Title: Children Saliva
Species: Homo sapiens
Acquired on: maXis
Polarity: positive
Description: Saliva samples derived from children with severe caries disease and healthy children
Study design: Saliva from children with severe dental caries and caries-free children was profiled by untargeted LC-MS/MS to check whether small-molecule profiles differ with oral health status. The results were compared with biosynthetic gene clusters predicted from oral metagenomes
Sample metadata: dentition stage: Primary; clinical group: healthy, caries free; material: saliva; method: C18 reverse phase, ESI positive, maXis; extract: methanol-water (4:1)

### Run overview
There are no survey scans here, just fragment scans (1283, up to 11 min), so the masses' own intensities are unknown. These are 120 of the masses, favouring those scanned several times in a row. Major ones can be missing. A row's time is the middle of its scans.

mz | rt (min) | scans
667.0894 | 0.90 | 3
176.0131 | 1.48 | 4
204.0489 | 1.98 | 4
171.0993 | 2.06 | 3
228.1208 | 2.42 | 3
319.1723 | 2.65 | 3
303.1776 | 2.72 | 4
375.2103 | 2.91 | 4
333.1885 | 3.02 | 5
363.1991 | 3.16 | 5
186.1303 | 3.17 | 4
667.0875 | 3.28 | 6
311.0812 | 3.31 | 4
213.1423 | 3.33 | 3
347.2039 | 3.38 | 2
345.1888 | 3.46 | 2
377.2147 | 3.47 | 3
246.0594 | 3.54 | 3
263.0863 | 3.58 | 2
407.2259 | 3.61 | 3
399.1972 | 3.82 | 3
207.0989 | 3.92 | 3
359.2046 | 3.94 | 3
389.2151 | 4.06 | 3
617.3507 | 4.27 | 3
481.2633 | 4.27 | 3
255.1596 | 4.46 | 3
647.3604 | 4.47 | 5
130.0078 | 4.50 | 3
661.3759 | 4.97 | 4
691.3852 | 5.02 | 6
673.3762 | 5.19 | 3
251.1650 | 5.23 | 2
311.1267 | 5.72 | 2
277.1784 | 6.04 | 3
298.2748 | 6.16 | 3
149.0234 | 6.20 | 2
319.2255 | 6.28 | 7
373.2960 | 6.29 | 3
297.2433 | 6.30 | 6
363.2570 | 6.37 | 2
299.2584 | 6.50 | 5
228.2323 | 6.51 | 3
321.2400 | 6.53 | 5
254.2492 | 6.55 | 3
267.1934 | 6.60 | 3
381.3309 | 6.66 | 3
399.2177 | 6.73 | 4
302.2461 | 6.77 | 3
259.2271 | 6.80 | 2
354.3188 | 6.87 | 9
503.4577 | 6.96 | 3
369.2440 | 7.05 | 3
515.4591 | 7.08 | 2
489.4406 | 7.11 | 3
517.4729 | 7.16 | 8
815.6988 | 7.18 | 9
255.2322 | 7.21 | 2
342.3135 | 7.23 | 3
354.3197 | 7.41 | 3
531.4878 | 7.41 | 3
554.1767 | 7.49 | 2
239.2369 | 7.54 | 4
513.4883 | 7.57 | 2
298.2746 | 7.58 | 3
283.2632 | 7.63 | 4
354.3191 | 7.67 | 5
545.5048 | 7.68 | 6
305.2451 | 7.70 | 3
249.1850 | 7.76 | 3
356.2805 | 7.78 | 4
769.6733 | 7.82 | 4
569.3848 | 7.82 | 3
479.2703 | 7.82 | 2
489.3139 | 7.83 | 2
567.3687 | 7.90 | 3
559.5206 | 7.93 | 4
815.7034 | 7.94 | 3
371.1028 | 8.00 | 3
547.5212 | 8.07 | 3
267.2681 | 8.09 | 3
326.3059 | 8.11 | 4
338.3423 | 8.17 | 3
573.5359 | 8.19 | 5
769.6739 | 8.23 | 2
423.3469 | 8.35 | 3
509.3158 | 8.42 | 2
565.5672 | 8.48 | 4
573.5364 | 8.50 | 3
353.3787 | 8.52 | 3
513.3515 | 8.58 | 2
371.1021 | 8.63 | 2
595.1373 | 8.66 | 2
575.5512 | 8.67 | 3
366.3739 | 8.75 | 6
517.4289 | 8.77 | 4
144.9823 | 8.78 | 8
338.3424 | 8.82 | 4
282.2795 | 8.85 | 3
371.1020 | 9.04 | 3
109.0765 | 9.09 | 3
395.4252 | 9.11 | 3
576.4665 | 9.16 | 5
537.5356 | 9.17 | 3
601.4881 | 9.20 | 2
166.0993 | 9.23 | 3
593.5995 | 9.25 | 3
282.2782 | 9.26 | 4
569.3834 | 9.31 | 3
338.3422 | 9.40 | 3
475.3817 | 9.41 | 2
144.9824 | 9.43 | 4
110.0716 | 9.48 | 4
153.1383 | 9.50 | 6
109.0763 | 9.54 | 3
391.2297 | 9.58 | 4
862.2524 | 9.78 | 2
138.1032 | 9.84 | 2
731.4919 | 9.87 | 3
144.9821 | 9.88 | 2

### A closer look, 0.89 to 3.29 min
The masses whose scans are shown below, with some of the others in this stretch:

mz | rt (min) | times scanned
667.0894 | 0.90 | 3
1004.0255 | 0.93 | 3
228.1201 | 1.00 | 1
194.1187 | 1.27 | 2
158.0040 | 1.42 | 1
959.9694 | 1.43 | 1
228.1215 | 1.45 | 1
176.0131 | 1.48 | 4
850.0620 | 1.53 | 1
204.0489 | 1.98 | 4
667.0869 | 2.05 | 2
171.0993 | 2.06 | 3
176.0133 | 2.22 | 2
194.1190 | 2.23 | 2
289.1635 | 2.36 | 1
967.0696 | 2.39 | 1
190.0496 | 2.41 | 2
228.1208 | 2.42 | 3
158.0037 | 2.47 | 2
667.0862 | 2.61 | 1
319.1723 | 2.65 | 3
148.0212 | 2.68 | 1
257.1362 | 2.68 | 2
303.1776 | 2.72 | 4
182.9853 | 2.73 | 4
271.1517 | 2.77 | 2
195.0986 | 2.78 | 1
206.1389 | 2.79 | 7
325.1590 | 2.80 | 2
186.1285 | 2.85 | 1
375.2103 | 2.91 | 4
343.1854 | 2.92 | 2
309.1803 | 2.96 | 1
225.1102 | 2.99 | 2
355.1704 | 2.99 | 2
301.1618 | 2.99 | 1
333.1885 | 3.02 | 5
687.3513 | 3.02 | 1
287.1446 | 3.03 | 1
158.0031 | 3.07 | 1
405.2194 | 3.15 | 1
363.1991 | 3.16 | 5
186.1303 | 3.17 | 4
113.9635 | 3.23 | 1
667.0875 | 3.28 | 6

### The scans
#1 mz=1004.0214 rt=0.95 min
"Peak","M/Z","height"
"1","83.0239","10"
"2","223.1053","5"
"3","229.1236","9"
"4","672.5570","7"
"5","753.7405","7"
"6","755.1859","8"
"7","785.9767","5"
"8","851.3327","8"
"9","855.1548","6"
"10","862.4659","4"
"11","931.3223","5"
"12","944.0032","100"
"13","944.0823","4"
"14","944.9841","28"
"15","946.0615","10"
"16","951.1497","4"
Losses from the precursor: C2H4O2 to 944.0032. Fragments with one fitting formula: 83.0239 C3H3N2O+. No formula scored well. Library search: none.

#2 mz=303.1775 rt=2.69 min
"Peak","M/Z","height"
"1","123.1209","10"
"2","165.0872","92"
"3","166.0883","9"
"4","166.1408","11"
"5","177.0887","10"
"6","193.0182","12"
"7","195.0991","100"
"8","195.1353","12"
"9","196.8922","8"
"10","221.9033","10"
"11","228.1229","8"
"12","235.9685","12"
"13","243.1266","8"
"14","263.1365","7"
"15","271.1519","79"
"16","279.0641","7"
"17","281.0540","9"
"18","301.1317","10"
The ion is C11H23N6O4+.
Fragment ions: 195.0991 C9H13N3O2+•; 195.1353 C8H15N6+ loss of C3H8O4; 271.1519 C10H19N6O3+ loss of CH4O

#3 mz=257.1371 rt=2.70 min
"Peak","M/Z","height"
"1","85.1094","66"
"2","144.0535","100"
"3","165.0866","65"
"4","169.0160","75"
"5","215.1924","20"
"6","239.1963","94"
Best ion formula, uncertain: C13H21O5+. A better scan would help confirm this.

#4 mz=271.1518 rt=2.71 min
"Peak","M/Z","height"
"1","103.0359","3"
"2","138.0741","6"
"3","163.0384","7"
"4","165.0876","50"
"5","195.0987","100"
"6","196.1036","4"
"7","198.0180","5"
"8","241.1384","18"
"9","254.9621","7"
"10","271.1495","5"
Best ion formula, uncertain: C10H19N6O3+. Another ion of the same compound would help confirm this.
Fragment ions: 165.0876 C6H9N6+ loss of C4H10O3; 195.0987 C7H11N6O+ loss of C3H8O2; 271.1495 C10H19N6O3+ (precursor)

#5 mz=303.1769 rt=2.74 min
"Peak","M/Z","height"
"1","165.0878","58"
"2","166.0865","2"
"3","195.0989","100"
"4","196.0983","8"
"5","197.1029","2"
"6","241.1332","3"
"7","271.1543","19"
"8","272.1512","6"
The ion is C11H23N6O4+.
Fragment ions: 195.0989 C9H13N3O2+•

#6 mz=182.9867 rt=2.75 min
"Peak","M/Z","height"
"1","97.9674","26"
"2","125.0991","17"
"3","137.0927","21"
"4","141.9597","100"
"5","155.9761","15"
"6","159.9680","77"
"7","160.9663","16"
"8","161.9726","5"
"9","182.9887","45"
Likely iron adduct ion: FeC5H7N2O2+.

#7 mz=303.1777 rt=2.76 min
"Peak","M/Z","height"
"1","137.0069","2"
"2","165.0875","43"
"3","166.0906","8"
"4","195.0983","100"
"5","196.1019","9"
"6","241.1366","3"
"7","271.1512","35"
The ion is C11H23N6O4+.

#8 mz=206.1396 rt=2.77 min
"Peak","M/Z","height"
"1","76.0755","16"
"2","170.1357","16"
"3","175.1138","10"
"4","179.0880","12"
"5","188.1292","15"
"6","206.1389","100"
Best ion formula, uncertain: C9H20NO4+.

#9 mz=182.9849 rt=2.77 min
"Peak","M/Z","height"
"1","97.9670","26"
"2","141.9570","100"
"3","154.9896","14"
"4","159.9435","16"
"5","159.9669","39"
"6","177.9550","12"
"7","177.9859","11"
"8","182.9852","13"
Likely iron adduct ion: FeC5H7N2O2+. A better scan would help confirm this.

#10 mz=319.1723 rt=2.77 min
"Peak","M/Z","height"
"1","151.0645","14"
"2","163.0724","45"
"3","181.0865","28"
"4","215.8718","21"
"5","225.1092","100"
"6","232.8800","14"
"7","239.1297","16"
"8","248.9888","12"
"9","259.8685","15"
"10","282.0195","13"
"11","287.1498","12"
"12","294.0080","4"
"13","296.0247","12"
Tentatively COCN(CO)c1nc(NCO)nc(N(COC)COC)n1 or a related isomer (C11H22N6O5, [M+H]+). A better scan would help confirm this.
Fragment ions: 163.0724 C6H7N6+; 225.1092 C8H13N6O2+
Chance of each structure for C11H22N6O5 [M+H]+: COCN(CO)c1nc(NCO)nc(N(COC)COC)n1 0.21; COCNc1nc(N(CO)COC)nc(N(CO)COC)n1 0.17; other 0.62

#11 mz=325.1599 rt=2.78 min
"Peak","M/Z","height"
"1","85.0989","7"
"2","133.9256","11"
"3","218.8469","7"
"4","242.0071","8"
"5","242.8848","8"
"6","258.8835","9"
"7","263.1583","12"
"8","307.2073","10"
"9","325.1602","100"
Best ion formula, uncertain: C11H22N6NaO4+. Another ion of the same compound would help confirm this.

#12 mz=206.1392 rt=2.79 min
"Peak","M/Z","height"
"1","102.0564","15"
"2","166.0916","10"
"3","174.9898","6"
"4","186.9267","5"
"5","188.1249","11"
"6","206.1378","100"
The ion is C9H20NO4+. A better scan would help confirm this.

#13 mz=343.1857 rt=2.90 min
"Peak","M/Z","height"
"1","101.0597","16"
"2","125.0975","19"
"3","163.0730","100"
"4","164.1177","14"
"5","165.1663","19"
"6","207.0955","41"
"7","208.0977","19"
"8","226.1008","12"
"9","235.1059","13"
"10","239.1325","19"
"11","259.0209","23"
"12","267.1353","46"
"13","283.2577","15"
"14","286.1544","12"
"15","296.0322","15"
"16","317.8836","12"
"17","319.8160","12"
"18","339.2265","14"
Fragments with one fitting formula: 164.1177 C9H14N3+. No formula scored well. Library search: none.

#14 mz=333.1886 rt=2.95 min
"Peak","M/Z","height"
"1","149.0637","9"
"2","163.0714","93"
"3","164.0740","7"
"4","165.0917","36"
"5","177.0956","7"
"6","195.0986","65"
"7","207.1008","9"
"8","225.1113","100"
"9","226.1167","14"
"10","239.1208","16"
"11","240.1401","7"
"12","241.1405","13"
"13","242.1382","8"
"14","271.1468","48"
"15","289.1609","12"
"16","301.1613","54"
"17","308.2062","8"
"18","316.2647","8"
Likely formula C12H24N6O5 ([M+H]+, ion C12H25N6O5+).
Fragment ions: 195.0986 C6H15N2O5+ loss of C6H10N4; 225.1113 C10H15N3O3+•; 241.1405 C9H17N6O2+ loss of C3H8O3; 289.1609 C10H21N6O4+ loss of C2H4O; 301.1613 C11H21N6O4+ loss of CH4O
Chance of each structure for C12H24N6O5 [M+H]+: COCN(COC)c1nc(NCO)nc(N(COC)COC)n1 0.47; COCNc1nc(N(CO)COC)nc(N(COC)COC)n1 0.30; other 0.23

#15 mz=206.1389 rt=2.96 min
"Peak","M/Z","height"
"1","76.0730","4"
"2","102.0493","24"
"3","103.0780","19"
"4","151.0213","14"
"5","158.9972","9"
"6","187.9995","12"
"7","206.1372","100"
The ion is C9H20NO4+. A better scan would help confirm this.

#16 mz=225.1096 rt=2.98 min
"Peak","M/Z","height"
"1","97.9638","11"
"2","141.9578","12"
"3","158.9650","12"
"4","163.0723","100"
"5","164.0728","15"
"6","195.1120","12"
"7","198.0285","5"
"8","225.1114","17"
Best ion formula, uncertain: C10H18NaO4+. A better scan would help confirm this.
Fragment ions: 163.0723 C8H12NaO2+ loss of C2H6O2; 225.1114 C10H18NaO4+ (precursor)

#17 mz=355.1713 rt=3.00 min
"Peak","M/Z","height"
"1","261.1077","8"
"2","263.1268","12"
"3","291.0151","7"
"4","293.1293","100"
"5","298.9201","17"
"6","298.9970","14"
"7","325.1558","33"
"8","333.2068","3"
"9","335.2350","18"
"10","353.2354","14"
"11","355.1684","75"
Elutes with scan 14, and the two masses fit one molecule, C12H24N6O5, as [M+H]+ there and [M+Na]+ here. The ion is then C12H24N6NaO5+.

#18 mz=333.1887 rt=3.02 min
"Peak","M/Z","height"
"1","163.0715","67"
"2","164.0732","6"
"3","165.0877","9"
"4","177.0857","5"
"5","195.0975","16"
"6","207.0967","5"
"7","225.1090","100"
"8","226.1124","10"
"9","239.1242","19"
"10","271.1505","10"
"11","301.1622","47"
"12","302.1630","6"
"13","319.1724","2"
Likely formula C12H24N6O5 ([M+H]+, ion C12H25N6O5+).
Fragment ions: 195.0975 C6H15N2O5+ loss of C6H10N4; 207.0967 C7H15N2O5+ loss of C5H10N4; 239.1242 C9H15N6O2+; 271.1505 C10H19N6O3+ loss of C2H6O2; 301.1622 C11H21N6O4+ loss of CH4O
Chance of each structure for C12H24N6O5 [M+H]+: COCN(COC)c1nc(NCO)nc(N(COC)COC)n1 0.47; COCNc1nc(N(CO)COC)nc(N(COC)COC)n1 0.30; other 0.23

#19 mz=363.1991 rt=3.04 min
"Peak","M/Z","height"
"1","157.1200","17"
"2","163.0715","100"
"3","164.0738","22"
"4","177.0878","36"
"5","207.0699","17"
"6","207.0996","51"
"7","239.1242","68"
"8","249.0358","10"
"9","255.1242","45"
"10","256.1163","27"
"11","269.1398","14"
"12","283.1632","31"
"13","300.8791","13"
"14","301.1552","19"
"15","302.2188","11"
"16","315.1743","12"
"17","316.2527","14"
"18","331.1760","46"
Best ion formula, uncertain: C13H27N6O6+. A better scan would help confirm this.
Fragment ions: 207.0996 C10H13N3O2+•; 239.1242 C8H19N2O6+ loss of C5H8N4; 283.1632 C12H21N5O3+•
Chance of each structure for C13H26N6O6 [M+H]+: COCN(COC)c1nc(N(CO)CO)nc(N(COC)COC)n1 0.23; COCN(CO)c1nc(N(COC)COC)nc(N(CO)C(C)O)n1 0.09; COCN(CO)c1nc(N(CO)COC)nc(N(COC)COC)n1 0.08; other 0.60

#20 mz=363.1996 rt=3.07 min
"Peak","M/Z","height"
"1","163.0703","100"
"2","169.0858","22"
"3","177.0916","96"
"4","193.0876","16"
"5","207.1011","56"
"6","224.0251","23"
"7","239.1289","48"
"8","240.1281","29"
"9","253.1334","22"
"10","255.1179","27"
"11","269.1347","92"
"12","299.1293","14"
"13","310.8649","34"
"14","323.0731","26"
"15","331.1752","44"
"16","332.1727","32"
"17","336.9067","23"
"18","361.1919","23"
Likely formula C13H26N6O6 ([M+H]+, ion C13H27N6O6+). Likely class: Organonitrogen compounds. A better scan would help confirm this.
Fragment ions: 163.0703 C5H11N2O4+; 169.0858 C9H13O3+ loss of C4H14N6O3; 269.1347 C10H17N6O3+
Chance of each structure for C13H26N6O6 [M+H]+: COCN(CO)c1nc(N(CO)COC)nc(N(COC)COC)n1 0.42; COCN(COC)c1nc(N(CO)CO)nc(N(COC)COC)n1 0.08; COCN(CO)c1nc(N(COC)COC)nc(N(CO)C(C)O)n1 0.03; other 0.47

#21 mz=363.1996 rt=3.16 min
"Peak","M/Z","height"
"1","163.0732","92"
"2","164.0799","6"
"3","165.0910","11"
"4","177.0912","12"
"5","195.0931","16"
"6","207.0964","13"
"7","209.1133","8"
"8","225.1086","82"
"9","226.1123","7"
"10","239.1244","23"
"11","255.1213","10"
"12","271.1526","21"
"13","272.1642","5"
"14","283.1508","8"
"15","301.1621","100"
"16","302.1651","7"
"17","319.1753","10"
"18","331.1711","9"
Tentatively COCN(CO)c1nc(N(CO)COC)nc(N(COC)COC)n1 (C13H26N6O6, [M+H]+).
Fragment ions: 163.0732 C6H7N6+; 207.0964 C7H15N2O5+ loss of C6H12N4O; 209.1133 C7H17N2O5+ loss of C6H10N4O; 225.1086 C7H17N2O6+ loss of C6H10N4; 239.1244 C8H19N2O6+ loss of C5H8N4; 255.1213 C11H17N3O4+•; 283.1508 C11H19N6O3+; 301.1621 C11H21N6O4+ loss of C2H6O2; 331.1711 C12H23N6O5+ loss of CH4O
Chance of each structure for C13H26N6O6 [M+H]+: COCN(CO)c1nc(N(CO)COC)nc(N(COC)COC)n1 0.50; COCN(COC)c1nc(N(CO)CO)nc(N(COC)COC)n1 0.08; other 0.42

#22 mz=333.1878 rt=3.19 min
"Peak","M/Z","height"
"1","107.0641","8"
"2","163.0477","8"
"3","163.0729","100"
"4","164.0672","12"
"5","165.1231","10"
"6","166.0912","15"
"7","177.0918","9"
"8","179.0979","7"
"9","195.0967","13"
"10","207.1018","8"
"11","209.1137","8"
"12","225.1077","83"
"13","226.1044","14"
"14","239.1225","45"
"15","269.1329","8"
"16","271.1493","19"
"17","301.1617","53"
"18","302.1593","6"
Likely formula C12H24N6O5 ([M+H]+, ion C12H25N6O5+).
Fragment ions: 163.0729 C6H7N6+; 164.0672 C4H10N3O4+ loss of C8H15N3O; 165.1231 C6H17N2O3+ loss of C6H8N4O2; 195.0967 C6H15N2O5+ loss of C6H10N4; 209.1137 C7H17N2O5+ loss of C5H8N4; 226.1044 C9H14N4O3+•; 271.1493 C10H19N6O3+ loss of C2H6O2; 301.1617 C11H21N6O4+ loss of CH4O
Chance of each structure for C12H24N6O5 [M+H]+: COCN(COC)c1nc(NCO)nc(N(COC)COC)n1 0.47; COCNc1nc(N(CO)COC)nc(N(COC)COC)n1 0.30; other 0.23

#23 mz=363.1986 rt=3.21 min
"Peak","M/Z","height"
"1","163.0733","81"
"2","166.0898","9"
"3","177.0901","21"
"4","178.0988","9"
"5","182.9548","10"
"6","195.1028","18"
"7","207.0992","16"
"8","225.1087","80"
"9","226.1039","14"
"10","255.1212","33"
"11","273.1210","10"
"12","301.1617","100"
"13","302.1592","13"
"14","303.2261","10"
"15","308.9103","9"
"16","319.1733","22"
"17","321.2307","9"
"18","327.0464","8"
Likely formula C13H26N6O6 ([M+H]+, ion C13H27N6O6+).
Fragment ions: 163.0733 C6H7N6+; 207.0992 C10H13N3O2+•; 225.1087 C7H17N2O6+ loss of C6H10N4; 226.1039 C6H16N3O6+ loss of C7H11N3; 255.1212 C11H17N3O4+•; 301.1617 C11H21N6O4+ loss of C2H6O2; 302.1592 C12H22N4O5+•; 319.1733 C11H23N6O5+ loss of C2H4O
Chance of each structure for C13H26N6O6 [M+H]+: COCN(CO)c1nc(N(CO)COC)nc(N(COC)COC)n1 0.51; COCN(COC)c1nc(N(CO)CO)nc(N(COC)COC)n1 0.08; other 0.41

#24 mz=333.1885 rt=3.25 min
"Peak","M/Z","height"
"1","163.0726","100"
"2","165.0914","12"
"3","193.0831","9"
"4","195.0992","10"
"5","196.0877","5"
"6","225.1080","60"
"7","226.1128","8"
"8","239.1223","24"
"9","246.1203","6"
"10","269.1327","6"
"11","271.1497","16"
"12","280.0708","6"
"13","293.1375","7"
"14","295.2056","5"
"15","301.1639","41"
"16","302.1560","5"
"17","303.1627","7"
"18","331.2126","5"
Likely formula C12H24N6O5 ([M+H]+, ion C12H25N6O5+).
Fragment ions: 163.0726 C6H7N6+; 193.0831 C6H13N2O5+ loss of C6H12N4; 195.0992 C9H13N3O2+•; 246.1203 C8H16N5O4+ loss of C4H9NO; 271.1497 C10H19N6O3+ loss of C2H6O2
Chance of each structure for C12H24N6O5 [M+H]+: COCN(COC)c1nc(NCO)nc(N(COC)COC)n1 0.47; COCNc1nc(N(CO)COC)nc(N(COC)COC)n1 0.30; other 0.23

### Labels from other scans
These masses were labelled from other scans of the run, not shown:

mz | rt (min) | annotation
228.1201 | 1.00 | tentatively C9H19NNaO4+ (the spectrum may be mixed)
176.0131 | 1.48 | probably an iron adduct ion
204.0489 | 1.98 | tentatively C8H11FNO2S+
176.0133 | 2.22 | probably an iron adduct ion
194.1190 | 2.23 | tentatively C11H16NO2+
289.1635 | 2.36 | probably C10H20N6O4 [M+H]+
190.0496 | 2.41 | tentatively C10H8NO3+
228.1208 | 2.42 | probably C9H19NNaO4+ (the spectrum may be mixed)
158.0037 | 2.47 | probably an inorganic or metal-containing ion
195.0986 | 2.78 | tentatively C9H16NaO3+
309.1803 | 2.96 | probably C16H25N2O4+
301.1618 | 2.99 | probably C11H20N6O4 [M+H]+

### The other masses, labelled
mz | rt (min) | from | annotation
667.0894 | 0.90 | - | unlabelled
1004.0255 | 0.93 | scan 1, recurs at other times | unlabelled (perhaps background, or a peak's tail)
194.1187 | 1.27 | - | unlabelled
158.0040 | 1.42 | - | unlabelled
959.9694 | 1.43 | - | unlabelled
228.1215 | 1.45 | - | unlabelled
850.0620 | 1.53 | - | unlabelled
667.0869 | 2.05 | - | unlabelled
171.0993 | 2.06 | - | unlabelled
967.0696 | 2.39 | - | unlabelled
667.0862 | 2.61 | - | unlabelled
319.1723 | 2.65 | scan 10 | tentatively COCN(CO)c1nc(NCO)nc(N(COC)COC)n1 or an isomer, C11H22N6O5 [M+H]+, usually a lab contaminant
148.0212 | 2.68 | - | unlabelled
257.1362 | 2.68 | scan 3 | tentatively C13H21O5+
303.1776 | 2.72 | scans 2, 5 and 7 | C11H23N6O4+
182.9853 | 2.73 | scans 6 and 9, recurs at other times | probably an iron adduct ion (perhaps background, or a peak's tail)
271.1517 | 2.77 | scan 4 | tentatively C10H19N6O3+
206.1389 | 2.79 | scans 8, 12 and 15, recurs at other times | tentatively C9H20NO4+ (perhaps background, or a peak's tail)
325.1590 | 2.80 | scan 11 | tentatively C11H22N6NaO4+
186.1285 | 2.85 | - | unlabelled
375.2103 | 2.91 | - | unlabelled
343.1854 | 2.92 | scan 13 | unlabelled
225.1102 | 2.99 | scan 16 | tentatively C10H18NaO4+
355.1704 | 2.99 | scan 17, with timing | probably [M+Na]+ of the molecule that gives 333.1885 (C12H24N6O5)
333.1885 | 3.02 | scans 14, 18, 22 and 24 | probably C12H24N6O5 [M+H]+
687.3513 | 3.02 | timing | probably [2M+Na]+ of the molecule that gives 333.1885 (C12H24N6O5)
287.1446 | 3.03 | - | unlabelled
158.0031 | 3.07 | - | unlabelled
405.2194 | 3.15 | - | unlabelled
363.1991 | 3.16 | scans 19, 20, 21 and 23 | tentatively COCN(CO)c1nc(N(CO)COC)nc(N(COC)COC)n1, C13H26N6O6 [M+H]+, usually a lab contaminant
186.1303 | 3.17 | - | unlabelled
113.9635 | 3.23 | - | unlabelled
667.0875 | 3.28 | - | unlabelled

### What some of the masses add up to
- At 3.02 min, 3 masses probably come from one molecule, C12H24N6O5: 333.1885 [M+H]+, 355.1704 [M+Na]+ and 687.3513 [2M+Na]+.